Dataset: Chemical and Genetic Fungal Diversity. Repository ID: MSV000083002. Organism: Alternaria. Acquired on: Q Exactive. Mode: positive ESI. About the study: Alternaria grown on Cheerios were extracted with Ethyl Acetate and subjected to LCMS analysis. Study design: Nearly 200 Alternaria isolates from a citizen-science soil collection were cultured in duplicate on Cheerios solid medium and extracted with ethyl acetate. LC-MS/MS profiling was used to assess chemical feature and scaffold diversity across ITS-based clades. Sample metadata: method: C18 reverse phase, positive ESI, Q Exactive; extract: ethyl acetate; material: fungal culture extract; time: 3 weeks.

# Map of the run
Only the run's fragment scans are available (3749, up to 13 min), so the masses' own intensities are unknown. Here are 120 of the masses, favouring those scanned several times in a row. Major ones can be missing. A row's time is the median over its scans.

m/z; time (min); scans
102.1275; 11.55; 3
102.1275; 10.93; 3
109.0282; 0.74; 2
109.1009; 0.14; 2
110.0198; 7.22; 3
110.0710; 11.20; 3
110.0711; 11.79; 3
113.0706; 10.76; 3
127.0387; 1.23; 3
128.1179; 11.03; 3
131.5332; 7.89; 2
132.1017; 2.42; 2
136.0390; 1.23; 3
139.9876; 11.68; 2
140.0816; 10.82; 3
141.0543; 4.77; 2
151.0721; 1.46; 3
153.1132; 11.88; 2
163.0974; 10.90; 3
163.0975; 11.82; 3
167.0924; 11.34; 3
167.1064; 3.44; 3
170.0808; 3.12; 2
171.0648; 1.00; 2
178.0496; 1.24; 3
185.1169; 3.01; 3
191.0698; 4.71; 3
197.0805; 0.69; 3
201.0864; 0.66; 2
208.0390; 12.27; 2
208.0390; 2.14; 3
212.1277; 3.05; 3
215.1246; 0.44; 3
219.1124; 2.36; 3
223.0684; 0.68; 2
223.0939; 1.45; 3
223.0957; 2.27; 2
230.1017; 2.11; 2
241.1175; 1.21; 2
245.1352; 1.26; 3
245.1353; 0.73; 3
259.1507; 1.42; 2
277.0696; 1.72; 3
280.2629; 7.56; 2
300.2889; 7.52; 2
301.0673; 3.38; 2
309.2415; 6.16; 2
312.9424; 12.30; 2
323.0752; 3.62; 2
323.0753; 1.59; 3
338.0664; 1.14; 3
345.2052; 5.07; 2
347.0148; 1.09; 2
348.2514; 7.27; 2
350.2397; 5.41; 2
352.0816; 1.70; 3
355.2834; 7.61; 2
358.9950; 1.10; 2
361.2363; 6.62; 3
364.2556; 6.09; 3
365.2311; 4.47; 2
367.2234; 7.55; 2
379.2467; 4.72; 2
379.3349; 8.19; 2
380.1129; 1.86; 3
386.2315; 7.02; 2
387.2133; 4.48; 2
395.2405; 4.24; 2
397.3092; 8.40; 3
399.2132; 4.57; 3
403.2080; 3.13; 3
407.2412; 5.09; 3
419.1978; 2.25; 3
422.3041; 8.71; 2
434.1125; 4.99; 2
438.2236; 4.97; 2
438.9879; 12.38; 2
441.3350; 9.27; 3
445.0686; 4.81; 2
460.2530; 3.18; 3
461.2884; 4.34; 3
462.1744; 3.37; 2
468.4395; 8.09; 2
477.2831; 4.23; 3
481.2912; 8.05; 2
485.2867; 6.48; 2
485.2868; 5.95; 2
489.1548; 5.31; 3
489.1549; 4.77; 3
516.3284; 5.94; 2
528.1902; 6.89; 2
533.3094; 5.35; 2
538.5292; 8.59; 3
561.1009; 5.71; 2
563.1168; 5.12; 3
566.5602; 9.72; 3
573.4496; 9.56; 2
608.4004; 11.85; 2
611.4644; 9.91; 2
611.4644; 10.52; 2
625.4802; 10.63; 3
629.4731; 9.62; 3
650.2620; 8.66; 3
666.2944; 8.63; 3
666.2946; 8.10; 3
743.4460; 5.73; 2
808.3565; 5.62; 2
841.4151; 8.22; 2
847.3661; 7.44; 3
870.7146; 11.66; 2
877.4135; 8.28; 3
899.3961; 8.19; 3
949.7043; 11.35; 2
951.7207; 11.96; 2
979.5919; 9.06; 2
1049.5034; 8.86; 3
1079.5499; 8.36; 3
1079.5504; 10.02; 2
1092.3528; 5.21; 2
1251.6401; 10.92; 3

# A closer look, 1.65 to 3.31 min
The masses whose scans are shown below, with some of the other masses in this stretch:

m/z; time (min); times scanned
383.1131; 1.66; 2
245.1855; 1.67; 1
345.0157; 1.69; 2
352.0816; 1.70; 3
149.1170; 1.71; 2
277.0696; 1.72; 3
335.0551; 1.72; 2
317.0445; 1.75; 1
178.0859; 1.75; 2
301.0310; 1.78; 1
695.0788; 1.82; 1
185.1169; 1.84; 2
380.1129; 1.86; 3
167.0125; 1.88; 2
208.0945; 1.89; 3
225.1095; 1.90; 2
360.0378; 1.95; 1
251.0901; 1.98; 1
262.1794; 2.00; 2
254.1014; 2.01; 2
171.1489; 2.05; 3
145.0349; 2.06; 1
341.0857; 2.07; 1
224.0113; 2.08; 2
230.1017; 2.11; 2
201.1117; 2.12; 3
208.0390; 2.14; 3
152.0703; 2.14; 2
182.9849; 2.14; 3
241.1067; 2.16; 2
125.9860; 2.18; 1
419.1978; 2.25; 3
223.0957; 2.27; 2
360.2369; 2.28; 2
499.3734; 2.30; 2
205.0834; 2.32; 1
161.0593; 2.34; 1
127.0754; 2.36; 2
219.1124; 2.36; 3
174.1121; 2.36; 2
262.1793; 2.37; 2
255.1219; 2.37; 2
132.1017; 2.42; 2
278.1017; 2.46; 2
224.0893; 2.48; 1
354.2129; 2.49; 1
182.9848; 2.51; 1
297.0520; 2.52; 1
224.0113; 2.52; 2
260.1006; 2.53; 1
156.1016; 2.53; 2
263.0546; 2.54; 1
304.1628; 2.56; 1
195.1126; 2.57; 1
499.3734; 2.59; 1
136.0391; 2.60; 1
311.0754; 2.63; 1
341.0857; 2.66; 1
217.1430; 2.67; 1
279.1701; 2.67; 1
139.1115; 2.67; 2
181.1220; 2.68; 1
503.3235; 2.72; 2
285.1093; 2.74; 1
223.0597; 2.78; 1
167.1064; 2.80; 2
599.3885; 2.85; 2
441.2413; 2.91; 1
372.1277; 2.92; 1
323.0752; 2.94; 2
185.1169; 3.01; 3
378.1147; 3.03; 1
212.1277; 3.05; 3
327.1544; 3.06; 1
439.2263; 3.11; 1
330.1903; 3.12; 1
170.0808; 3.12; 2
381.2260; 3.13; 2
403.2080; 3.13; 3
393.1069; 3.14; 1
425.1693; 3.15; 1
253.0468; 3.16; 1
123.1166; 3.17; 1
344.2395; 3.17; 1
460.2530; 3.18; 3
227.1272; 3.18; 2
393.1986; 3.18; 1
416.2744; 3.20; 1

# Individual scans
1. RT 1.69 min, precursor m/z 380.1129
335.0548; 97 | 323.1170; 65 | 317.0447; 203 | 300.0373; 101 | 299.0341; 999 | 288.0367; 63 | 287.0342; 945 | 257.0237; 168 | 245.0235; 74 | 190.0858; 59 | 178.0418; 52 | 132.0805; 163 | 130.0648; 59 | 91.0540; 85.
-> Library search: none. No confident formula. Small ions: 132.0805 C9H10N+, 130.0648 C9H8N+, 91.0540 C7H7+.

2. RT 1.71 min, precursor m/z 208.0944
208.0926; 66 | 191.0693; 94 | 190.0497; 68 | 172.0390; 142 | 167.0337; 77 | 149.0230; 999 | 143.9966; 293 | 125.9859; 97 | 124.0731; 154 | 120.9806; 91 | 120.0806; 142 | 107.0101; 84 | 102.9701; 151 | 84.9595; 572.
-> Tentative composition C9H15NNaO3+. This ion alone may not settle the call. Some main peaks are unassigned, so the spectrum may be mixed.

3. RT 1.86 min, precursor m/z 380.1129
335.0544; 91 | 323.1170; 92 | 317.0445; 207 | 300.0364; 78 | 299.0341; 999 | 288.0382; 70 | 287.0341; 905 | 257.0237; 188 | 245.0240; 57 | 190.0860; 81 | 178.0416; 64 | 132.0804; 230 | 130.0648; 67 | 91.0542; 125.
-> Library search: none. Candidate ion formulas, none certain: C16H23NNaO6S+ 0.11. Small ions: 132.0804 C9H10N+, 130.0648 C9H8N+, 91.0542 C7H7+.

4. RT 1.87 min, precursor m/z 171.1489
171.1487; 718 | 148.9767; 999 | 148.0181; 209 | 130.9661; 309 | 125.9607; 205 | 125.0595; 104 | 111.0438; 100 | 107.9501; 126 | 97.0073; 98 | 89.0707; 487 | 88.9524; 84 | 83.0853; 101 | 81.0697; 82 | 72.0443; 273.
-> Tentative composition C9H19N2O+. Some main peaks are unassigned, so the spectrum may be mixed.

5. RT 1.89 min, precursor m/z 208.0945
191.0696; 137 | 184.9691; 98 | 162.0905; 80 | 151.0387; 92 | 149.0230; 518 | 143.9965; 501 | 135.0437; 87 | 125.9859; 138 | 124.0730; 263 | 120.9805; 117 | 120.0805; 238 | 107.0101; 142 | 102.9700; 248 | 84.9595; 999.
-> Tentative composition C9H15NNaO3+. This ion alone may not settle the call. Some main peaks are unassigned, so the spectrum may be mixed.

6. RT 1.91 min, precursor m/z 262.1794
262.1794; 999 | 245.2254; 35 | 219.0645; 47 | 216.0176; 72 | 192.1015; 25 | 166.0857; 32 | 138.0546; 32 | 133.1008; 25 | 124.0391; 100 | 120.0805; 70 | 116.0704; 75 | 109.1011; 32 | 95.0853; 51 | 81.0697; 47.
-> Tentative composition C16H24NO2+. A better scan would help confirm this.
Peak assignments: 81.0697: C6H9+ | 95.0853: C7H11+ | 109.1011: C8H13+ | 116.0704: C5H10NO2+ | 120.0805: C8H10N+ | 124.0391: C6H6NO2+ | 133.1008: C10H13+ | 138.0546: C7H8NO2+ | 166.0857: C9H12NO2+ loss of C7H12 | 192.1015: C11H14NO2+ loss of C5H10 | 262.1794: precursor

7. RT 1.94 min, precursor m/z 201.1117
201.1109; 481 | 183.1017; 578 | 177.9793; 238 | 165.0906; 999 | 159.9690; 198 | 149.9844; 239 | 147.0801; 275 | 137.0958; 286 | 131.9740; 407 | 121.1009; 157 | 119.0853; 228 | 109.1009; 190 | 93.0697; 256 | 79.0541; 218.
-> C10H17O4+; most likely C10H16O4 as [M+H]+. No structure assigned.
Peak assignments: 79.0541: C6H7+ | 93.0697: C7H9+ | 109.1009: C8H13+ loss of C2H4O4 | 119.0853: C9H11+ | 137.0958: C9H13O+ loss of CH2O2 + H2O | 147.0801: C10H11O+ loss of 3 H2O | 165.0906: C10H13O2+ loss of 2 H2O | 183.1017: C10H15O3+ loss of H2O | 201.1109: precursor

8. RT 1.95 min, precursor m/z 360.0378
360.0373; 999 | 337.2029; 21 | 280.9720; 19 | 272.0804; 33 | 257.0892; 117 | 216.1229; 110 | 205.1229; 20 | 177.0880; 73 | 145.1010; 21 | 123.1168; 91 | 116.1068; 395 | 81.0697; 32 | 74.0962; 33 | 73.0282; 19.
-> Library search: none. No confident formula. Small ions: 145.1010 C11H13+, 123.1168 C9H15+, 116.1068 C6H14NO+, 81.0697 C6H9+, 74.0962 C4H12N+.

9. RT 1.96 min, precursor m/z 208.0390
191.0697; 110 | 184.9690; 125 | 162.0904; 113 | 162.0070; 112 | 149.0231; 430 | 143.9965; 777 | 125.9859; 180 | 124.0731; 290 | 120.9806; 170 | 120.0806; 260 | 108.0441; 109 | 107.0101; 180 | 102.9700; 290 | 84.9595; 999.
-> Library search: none. No confident formula.

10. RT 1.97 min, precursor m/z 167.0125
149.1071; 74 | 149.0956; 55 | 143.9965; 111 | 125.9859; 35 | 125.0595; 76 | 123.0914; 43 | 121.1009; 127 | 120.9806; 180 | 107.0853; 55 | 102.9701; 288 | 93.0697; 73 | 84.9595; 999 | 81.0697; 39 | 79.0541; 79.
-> Probably not a sample metabolite as such: calcium adduct ion, CaC5H7N2O2+. A better scan would help confirm this.

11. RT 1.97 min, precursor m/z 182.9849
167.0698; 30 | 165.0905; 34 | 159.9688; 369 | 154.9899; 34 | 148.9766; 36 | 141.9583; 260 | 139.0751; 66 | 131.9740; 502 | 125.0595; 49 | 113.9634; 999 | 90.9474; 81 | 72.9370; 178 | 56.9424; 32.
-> Reads as inorganic or metal-containing ion.

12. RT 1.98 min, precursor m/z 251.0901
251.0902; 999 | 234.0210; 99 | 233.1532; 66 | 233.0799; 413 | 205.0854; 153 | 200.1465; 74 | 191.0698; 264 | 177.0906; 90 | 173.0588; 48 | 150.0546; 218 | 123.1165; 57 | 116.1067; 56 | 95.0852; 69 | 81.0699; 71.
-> Tentative composition C13H15O5+. A better scan would help confirm this.
Peak assignments: 81.0699: C6H9+ | 95.0852: C7H11+ | 173.0588: C11H9O2+ loss of C2H6O3 | 177.0906: C11H13O2+ loss of C2H2O3 | 191.0698: C11H11O3+ loss of C2H4O2 | 205.0854: C12H13O3+ loss of CH2O2 | 233.0799: C13H13O4+ loss of H2O | 251.0902: precursor

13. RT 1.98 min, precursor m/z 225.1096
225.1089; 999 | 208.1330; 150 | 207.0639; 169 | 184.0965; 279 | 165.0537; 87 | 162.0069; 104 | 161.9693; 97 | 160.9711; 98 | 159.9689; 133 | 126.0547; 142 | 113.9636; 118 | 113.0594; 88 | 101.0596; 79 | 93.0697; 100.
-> Tentative composition C10H18NaO4+. A better scan would help confirm this.

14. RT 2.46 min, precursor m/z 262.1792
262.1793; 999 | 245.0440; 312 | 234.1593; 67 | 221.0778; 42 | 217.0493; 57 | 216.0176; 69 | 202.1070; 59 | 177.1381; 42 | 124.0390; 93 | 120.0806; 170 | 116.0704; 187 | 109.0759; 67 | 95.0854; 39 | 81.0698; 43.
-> Tentative composition C16H24NO2+. A better scan would help confirm this.

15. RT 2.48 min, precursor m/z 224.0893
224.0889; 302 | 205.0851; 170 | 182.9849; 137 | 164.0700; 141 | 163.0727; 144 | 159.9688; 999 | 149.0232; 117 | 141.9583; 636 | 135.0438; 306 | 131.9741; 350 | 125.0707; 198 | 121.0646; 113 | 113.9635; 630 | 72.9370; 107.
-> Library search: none. No confident formula.

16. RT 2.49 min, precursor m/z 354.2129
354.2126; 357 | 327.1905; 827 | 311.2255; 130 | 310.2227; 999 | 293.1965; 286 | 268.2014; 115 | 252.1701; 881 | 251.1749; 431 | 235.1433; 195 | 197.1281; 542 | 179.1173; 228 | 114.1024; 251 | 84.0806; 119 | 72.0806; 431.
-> Tentative composition C16H28N5O4+.
Peak assignments: 72.0806: C4H10N+ | 84.0806: C5H10N+ | 114.1024: C5H12N3+ | 179.1173: C10H15N2O+ | 197.1281: C10H17N2O2+ | 235.1433: C13H19N2O2+ | 251.1749: C14H23N2O2+ | 252.1701: C13H22N3O2+ | 268.2014: C14H26N3O2+ loss of C2H2N2O2 | 293.1965: C15H25N4O2+ loss of CH3NO2 | 310.2227: C15H28N5O2+ loss of CO2 | 327.1905: C14H25N5O4+• | 354.2126: precursor

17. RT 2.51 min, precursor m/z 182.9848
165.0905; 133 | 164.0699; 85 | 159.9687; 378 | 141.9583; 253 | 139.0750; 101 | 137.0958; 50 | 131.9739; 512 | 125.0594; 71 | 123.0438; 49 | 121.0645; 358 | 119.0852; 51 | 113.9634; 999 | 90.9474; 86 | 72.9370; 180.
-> Reads as inorganic or metal-containing ion.

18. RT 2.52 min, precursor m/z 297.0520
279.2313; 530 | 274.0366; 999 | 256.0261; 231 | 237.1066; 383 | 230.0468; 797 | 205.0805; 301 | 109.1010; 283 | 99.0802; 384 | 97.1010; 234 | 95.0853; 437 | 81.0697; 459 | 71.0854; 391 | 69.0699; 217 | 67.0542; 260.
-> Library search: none. No confident formula. Small ions: 99.0802 C6H11O+, 95.0853 C7H11+, 81.0697 C6H9+, 71.0854 C5H11+, 69.0699 C5H9+, 67.0542 C5H7+.

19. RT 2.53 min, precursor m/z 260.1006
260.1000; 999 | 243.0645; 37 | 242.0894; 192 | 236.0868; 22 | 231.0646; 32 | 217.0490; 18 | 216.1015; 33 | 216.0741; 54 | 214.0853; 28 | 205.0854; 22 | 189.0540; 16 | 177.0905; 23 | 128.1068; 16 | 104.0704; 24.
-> Tentative composition C11H15N3NaO3+. This ion alone may not settle the call.
Peak assignments: 104.0704: C4H10NO2+ | 128.1068: C7H14NO+ | 216.0741: C9H11N3NaO2+ loss of C2H4O | 242.0894: C11H13N3NaO2+ loss of H2O | 260.1000: precursor

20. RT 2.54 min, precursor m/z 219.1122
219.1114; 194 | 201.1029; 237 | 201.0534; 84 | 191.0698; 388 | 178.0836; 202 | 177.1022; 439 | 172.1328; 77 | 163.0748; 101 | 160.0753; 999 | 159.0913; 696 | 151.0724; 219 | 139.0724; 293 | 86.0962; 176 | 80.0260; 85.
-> C12H15N2O2+; most likely C12H14N2O2 as [M+H]+. No structure assigned. Likely class: Indoles and derivatives.
Peak assignments: 159.0913: C10H11N2+ loss of C2H4O2 | 160.0753: C10H10NO+ loss of C2H5NO | 163.0748: C10H11O2+ loss of C2H4N2 | 177.1022: C10H13N2O+ loss of C2H2O | 219.1114: precursor

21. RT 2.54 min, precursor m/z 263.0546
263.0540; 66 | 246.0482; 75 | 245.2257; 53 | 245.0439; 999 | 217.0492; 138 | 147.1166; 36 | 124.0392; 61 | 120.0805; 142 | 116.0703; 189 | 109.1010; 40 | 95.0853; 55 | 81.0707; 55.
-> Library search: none. No confident formula. Mass differences fit H2O to 245.0439, CH2O2 to 217.0492. Small ions: 124.0392 C6H6NO2+, 116.0703 C5H10NO2+.

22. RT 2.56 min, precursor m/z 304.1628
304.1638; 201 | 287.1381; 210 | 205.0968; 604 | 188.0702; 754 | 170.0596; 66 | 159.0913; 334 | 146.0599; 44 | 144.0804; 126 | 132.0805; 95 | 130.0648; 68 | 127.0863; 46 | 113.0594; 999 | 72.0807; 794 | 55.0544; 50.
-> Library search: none. Candidate ion formulas, none certain: C14H23N3NaO3+ 0.11. Small ions: 132.0805 C9H10N+, 113.0594 C6H9O2+, 72.0807 C4H10N+.

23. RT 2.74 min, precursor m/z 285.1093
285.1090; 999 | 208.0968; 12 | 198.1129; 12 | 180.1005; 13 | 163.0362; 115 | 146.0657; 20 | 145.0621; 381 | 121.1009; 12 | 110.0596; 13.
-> C15H18NaO4+; most likely C15H18O4 as [M+Na]+. No structure assigned.
Chance of each structure for C15H18O4 [M+Na]+: Helenalin, C=C1C(=O)OC2CC(C)C3C=CC(=O)C3(C)C(O)C12, p=8% | CC(OC(=O)C1=CC2OC2CC1)C1=CC2OC2CC1, p=5% | none of these, p=87%
Peak assignments: 145.0621: C8H10NaO+ | 163.0362: C7H8NaO3+ | 285.1090: precursor

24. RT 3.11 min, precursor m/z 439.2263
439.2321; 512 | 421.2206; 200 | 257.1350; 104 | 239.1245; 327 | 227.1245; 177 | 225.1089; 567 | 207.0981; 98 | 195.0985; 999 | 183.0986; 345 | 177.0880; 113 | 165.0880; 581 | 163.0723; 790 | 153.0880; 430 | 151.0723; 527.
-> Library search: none. No confident formula.

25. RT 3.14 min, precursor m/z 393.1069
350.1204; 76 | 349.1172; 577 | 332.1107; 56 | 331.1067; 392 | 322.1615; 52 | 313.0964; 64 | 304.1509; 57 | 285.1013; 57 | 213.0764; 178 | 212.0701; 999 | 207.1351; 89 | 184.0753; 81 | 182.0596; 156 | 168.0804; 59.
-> Tentative composition C21H17N2O6+.
Peak assignments: 168.0804: C12H10N+ | 182.0596: C12H8NO+ | 184.0753: C12H10NO+ | 212.0701: C13H10NO2+ | 285.1013: C19H13N2O+ | 313.0964: C20H13N2O2+ loss of CH4O4 | 331.1067: C20H15N2O3+ loss of CH2O3 | 349.1172: C20H17N2O4+ loss of CO2

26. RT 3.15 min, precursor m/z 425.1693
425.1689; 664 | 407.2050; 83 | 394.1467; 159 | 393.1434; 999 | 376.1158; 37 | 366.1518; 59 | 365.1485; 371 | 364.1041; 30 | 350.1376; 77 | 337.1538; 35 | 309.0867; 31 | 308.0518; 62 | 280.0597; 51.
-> C23H25N2O6+; most likely C23H24N2O6 as [M+H]+. No structure assigned.
Peak assignments: 280.0597: C16H10NO4+ | 350.1376: C21H20NO4+ loss of C2H5NO2 | 365.1485: C21H21N2O4+ loss of C2H4O2 | 393.1434: C22H21N2O5+ loss of CH4O | 425.1689: precursor

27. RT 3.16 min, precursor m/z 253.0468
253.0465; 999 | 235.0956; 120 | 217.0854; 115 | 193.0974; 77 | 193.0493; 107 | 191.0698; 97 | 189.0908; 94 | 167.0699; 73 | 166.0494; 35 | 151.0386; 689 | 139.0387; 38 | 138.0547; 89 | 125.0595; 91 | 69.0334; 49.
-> Probably not a sample metabolite as such: calcium adduct ion, CaC7H14N2O4Na+.

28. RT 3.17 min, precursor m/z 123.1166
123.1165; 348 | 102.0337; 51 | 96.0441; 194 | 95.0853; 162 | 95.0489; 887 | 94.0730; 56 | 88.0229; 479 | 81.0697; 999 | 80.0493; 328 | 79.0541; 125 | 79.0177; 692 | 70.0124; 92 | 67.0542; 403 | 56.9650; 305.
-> Ion formula C9H15+; adduct and structure open.

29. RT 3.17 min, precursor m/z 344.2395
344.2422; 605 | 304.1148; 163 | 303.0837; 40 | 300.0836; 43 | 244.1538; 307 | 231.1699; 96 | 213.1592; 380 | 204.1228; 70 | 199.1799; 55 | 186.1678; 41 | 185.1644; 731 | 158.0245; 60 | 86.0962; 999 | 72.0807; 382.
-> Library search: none. No confident formula. Small ions: 86.0962 C5H12N+, 72.0807 C4H10N+.

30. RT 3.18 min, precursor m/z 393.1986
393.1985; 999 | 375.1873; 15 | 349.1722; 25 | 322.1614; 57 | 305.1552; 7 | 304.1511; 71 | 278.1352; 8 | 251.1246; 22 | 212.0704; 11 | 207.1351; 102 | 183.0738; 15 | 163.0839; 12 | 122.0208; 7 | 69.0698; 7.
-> Tentative composition C18H30N2NaO6+.
Peak assignments: 69.0698: C5H9+ | 122.0208: C4H5NNaO2+ | 163.0839: C7H12N2NaO+ | 183.0738: C6H12N2NaO3+ | 207.1351: C11H20NaO2+ | 212.0704: C13H10NO2+ | 251.1246: C12H20NaO4+ | 278.1352: C13H21NNaO4+ | 304.1511: C15H23NNaO4+ loss of C3H7NO2 | 322.1614: C15H25NNaO5+ loss of C3H5NO | 349.1722: C16H26N2NaO5+ loss of C2H4O | 375.1873: C18H28N2NaO5+ loss of H2O | 393.1985: precursor

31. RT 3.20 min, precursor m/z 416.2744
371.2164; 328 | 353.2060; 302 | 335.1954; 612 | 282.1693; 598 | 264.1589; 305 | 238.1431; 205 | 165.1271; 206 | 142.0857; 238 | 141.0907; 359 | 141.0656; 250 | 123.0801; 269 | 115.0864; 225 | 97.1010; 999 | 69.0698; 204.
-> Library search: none. Candidate ion formulas, none certain: C20H38N3O6+ 0.54. If right, neutral C20H37N3O6, [M+H]+. Under C20H38N3O6+: assigned product ions: 371.2164 C18H31N2O6+, 353.2060 C18H29N2O5+, 335.1954 C18H27N2O4+, 282.1693 C15H24NO4+, 238.1431 C13H20NO3+, 165.1271 C11H17O+, 142.0857 C7H12NO2+, 141.0907 C8H13O2+, 141.0656 C6H9N2O2+, 123.0801 C8H11O+, 115.0864 C5H11N2O+, 97.1010 C7H13+, 69.0698 C5H9+. Mass differences fit C2H7N to 371.2164.

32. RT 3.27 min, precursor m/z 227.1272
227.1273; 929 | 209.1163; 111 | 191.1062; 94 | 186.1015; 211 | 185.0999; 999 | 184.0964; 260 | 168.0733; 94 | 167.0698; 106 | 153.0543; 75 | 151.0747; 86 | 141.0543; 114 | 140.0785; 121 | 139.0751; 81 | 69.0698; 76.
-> C12H19O4+; most likely C12H18O4 as [M+H]+. No structure assigned. Some main peaks are unassigned, so the spectrum may be mixed.

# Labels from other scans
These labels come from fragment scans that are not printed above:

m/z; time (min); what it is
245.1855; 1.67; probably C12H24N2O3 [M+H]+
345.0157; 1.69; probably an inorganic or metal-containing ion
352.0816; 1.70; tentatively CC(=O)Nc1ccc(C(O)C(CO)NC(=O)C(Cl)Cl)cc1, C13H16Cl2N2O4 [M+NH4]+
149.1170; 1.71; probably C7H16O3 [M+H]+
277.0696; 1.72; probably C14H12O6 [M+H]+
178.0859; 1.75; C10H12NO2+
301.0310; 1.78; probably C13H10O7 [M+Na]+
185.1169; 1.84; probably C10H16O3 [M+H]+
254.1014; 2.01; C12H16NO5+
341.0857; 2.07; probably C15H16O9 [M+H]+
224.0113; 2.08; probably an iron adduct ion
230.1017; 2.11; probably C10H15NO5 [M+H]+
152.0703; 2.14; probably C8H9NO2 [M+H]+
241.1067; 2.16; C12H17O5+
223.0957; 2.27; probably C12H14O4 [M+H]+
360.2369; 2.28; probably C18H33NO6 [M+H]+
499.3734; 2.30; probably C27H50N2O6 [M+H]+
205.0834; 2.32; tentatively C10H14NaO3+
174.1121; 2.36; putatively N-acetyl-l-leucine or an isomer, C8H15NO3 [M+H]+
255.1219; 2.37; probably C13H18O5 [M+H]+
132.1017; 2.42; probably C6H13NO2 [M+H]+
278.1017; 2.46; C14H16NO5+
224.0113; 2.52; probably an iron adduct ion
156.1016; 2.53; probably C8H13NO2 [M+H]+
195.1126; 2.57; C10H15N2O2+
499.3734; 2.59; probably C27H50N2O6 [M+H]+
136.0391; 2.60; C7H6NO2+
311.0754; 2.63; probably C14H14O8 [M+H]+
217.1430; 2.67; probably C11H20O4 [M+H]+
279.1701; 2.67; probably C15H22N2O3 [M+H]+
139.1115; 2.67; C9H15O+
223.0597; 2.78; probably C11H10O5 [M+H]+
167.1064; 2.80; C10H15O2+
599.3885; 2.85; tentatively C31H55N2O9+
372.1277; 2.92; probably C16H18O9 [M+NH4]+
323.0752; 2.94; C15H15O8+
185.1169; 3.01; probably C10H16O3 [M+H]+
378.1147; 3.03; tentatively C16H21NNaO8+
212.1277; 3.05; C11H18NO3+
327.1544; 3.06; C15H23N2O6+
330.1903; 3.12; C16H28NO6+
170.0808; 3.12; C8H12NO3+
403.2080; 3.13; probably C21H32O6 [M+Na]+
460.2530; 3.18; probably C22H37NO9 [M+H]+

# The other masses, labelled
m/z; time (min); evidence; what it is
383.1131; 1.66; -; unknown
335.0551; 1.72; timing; probably [M+H]+ of the molecule that gives 352.0816 (tentatively CC(=O)Nc1ccc(C(O)C(CO)NC(=O)C(Cl)Cl)cc1)
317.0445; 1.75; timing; probably [M+H-H2O]+ of the molecule that gives 352.0816 (tentatively CC(=O)Nc1ccc(C(O)C(CO)NC(=O)C(Cl)Cl)cc1)
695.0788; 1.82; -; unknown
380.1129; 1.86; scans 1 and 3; unknown
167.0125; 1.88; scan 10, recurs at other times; probably a calcium adduct ion (perhaps background, or a peak's tail)
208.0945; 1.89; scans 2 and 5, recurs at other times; tentatively C9H15NNaO3+ (the spectrum may be mixed) (perhaps background, or a peak's tail)
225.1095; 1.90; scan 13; tentatively C10H18NaO4+
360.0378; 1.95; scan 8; unknown
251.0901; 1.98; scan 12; tentatively C13H15O5+
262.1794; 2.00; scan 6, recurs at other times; tentatively C16H24NO2+ (perhaps background, or a peak's tail)
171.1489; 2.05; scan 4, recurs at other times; tentatively C9H19N2O+ (the spectrum may be mixed) (perhaps background, or a peak's tail)
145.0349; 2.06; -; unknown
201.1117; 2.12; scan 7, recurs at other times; probably C10H16O4 [M+H]+ (perhaps background, or a peak's tail)
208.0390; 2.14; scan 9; unknown
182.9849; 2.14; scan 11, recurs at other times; probably an inorganic or metal-containing ion (perhaps background, or a peak's tail)
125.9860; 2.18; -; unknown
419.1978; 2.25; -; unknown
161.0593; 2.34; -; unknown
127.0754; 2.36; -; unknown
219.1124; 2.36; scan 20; probably C12H14N2O2 [M+H]+
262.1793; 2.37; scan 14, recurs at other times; tentatively C16H24NO2+ (perhaps background, or a peak's tail)
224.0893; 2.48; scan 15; unknown
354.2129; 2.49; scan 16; tentatively C16H28N5O4+
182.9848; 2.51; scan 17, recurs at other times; probably an inorganic or metal-containing ion (perhaps background, or a peak's tail)
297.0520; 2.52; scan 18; unknown
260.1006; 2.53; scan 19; tentatively C11H15N3NaO3+
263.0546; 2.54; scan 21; unknown
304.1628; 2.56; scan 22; unknown
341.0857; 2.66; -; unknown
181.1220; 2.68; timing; probably [M+H-2H2O]+ of the molecule that gives 217.1430 (C11H20O4)
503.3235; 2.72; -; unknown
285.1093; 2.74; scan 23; probably C15H18O4 [M+Na]+
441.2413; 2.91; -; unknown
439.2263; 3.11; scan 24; unknown
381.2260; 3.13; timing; probably [M+H]+ of the molecule that gives 403.2080 (C21H32O6)
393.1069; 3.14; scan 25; tentatively C21H17N2O6+
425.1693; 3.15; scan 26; probably C23H24N2O6 [M+H]+
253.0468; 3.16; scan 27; probably a calcium adduct ion
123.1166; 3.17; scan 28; probably C9H15+
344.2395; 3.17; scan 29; unknown
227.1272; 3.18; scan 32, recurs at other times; probably C12H18O4 [M+H]+ (the spectrum may be mixed) (perhaps background, or a peak's tail)
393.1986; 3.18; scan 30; tentatively C18H30N2NaO6+
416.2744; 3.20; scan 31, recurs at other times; unknown (perhaps background, or a peak's tail)

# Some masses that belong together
- At 1.70 min, 3 masses probably come from one molecule, tentatively CC(=O)Nc1ccc(C(O)C(CO)NC(=O)C(Cl)Cl)cc1 (C13H16Cl2N2O4): 352.0816 [M+NH4]+, 335.0551 [M+H]+ and 317.0445 [M+H-H2O]+.
- At 2.67 min, 2 masses probably come from one molecule, C11H20O4: 217.1430 [M+H]+ and 181.1220 [M+H-2H2O]+.
- At 3.13 min, 2 masses probably come from one molecule, C21H32O6: 403.2080 [M+Na]+ and 381.2260 [M+H]+.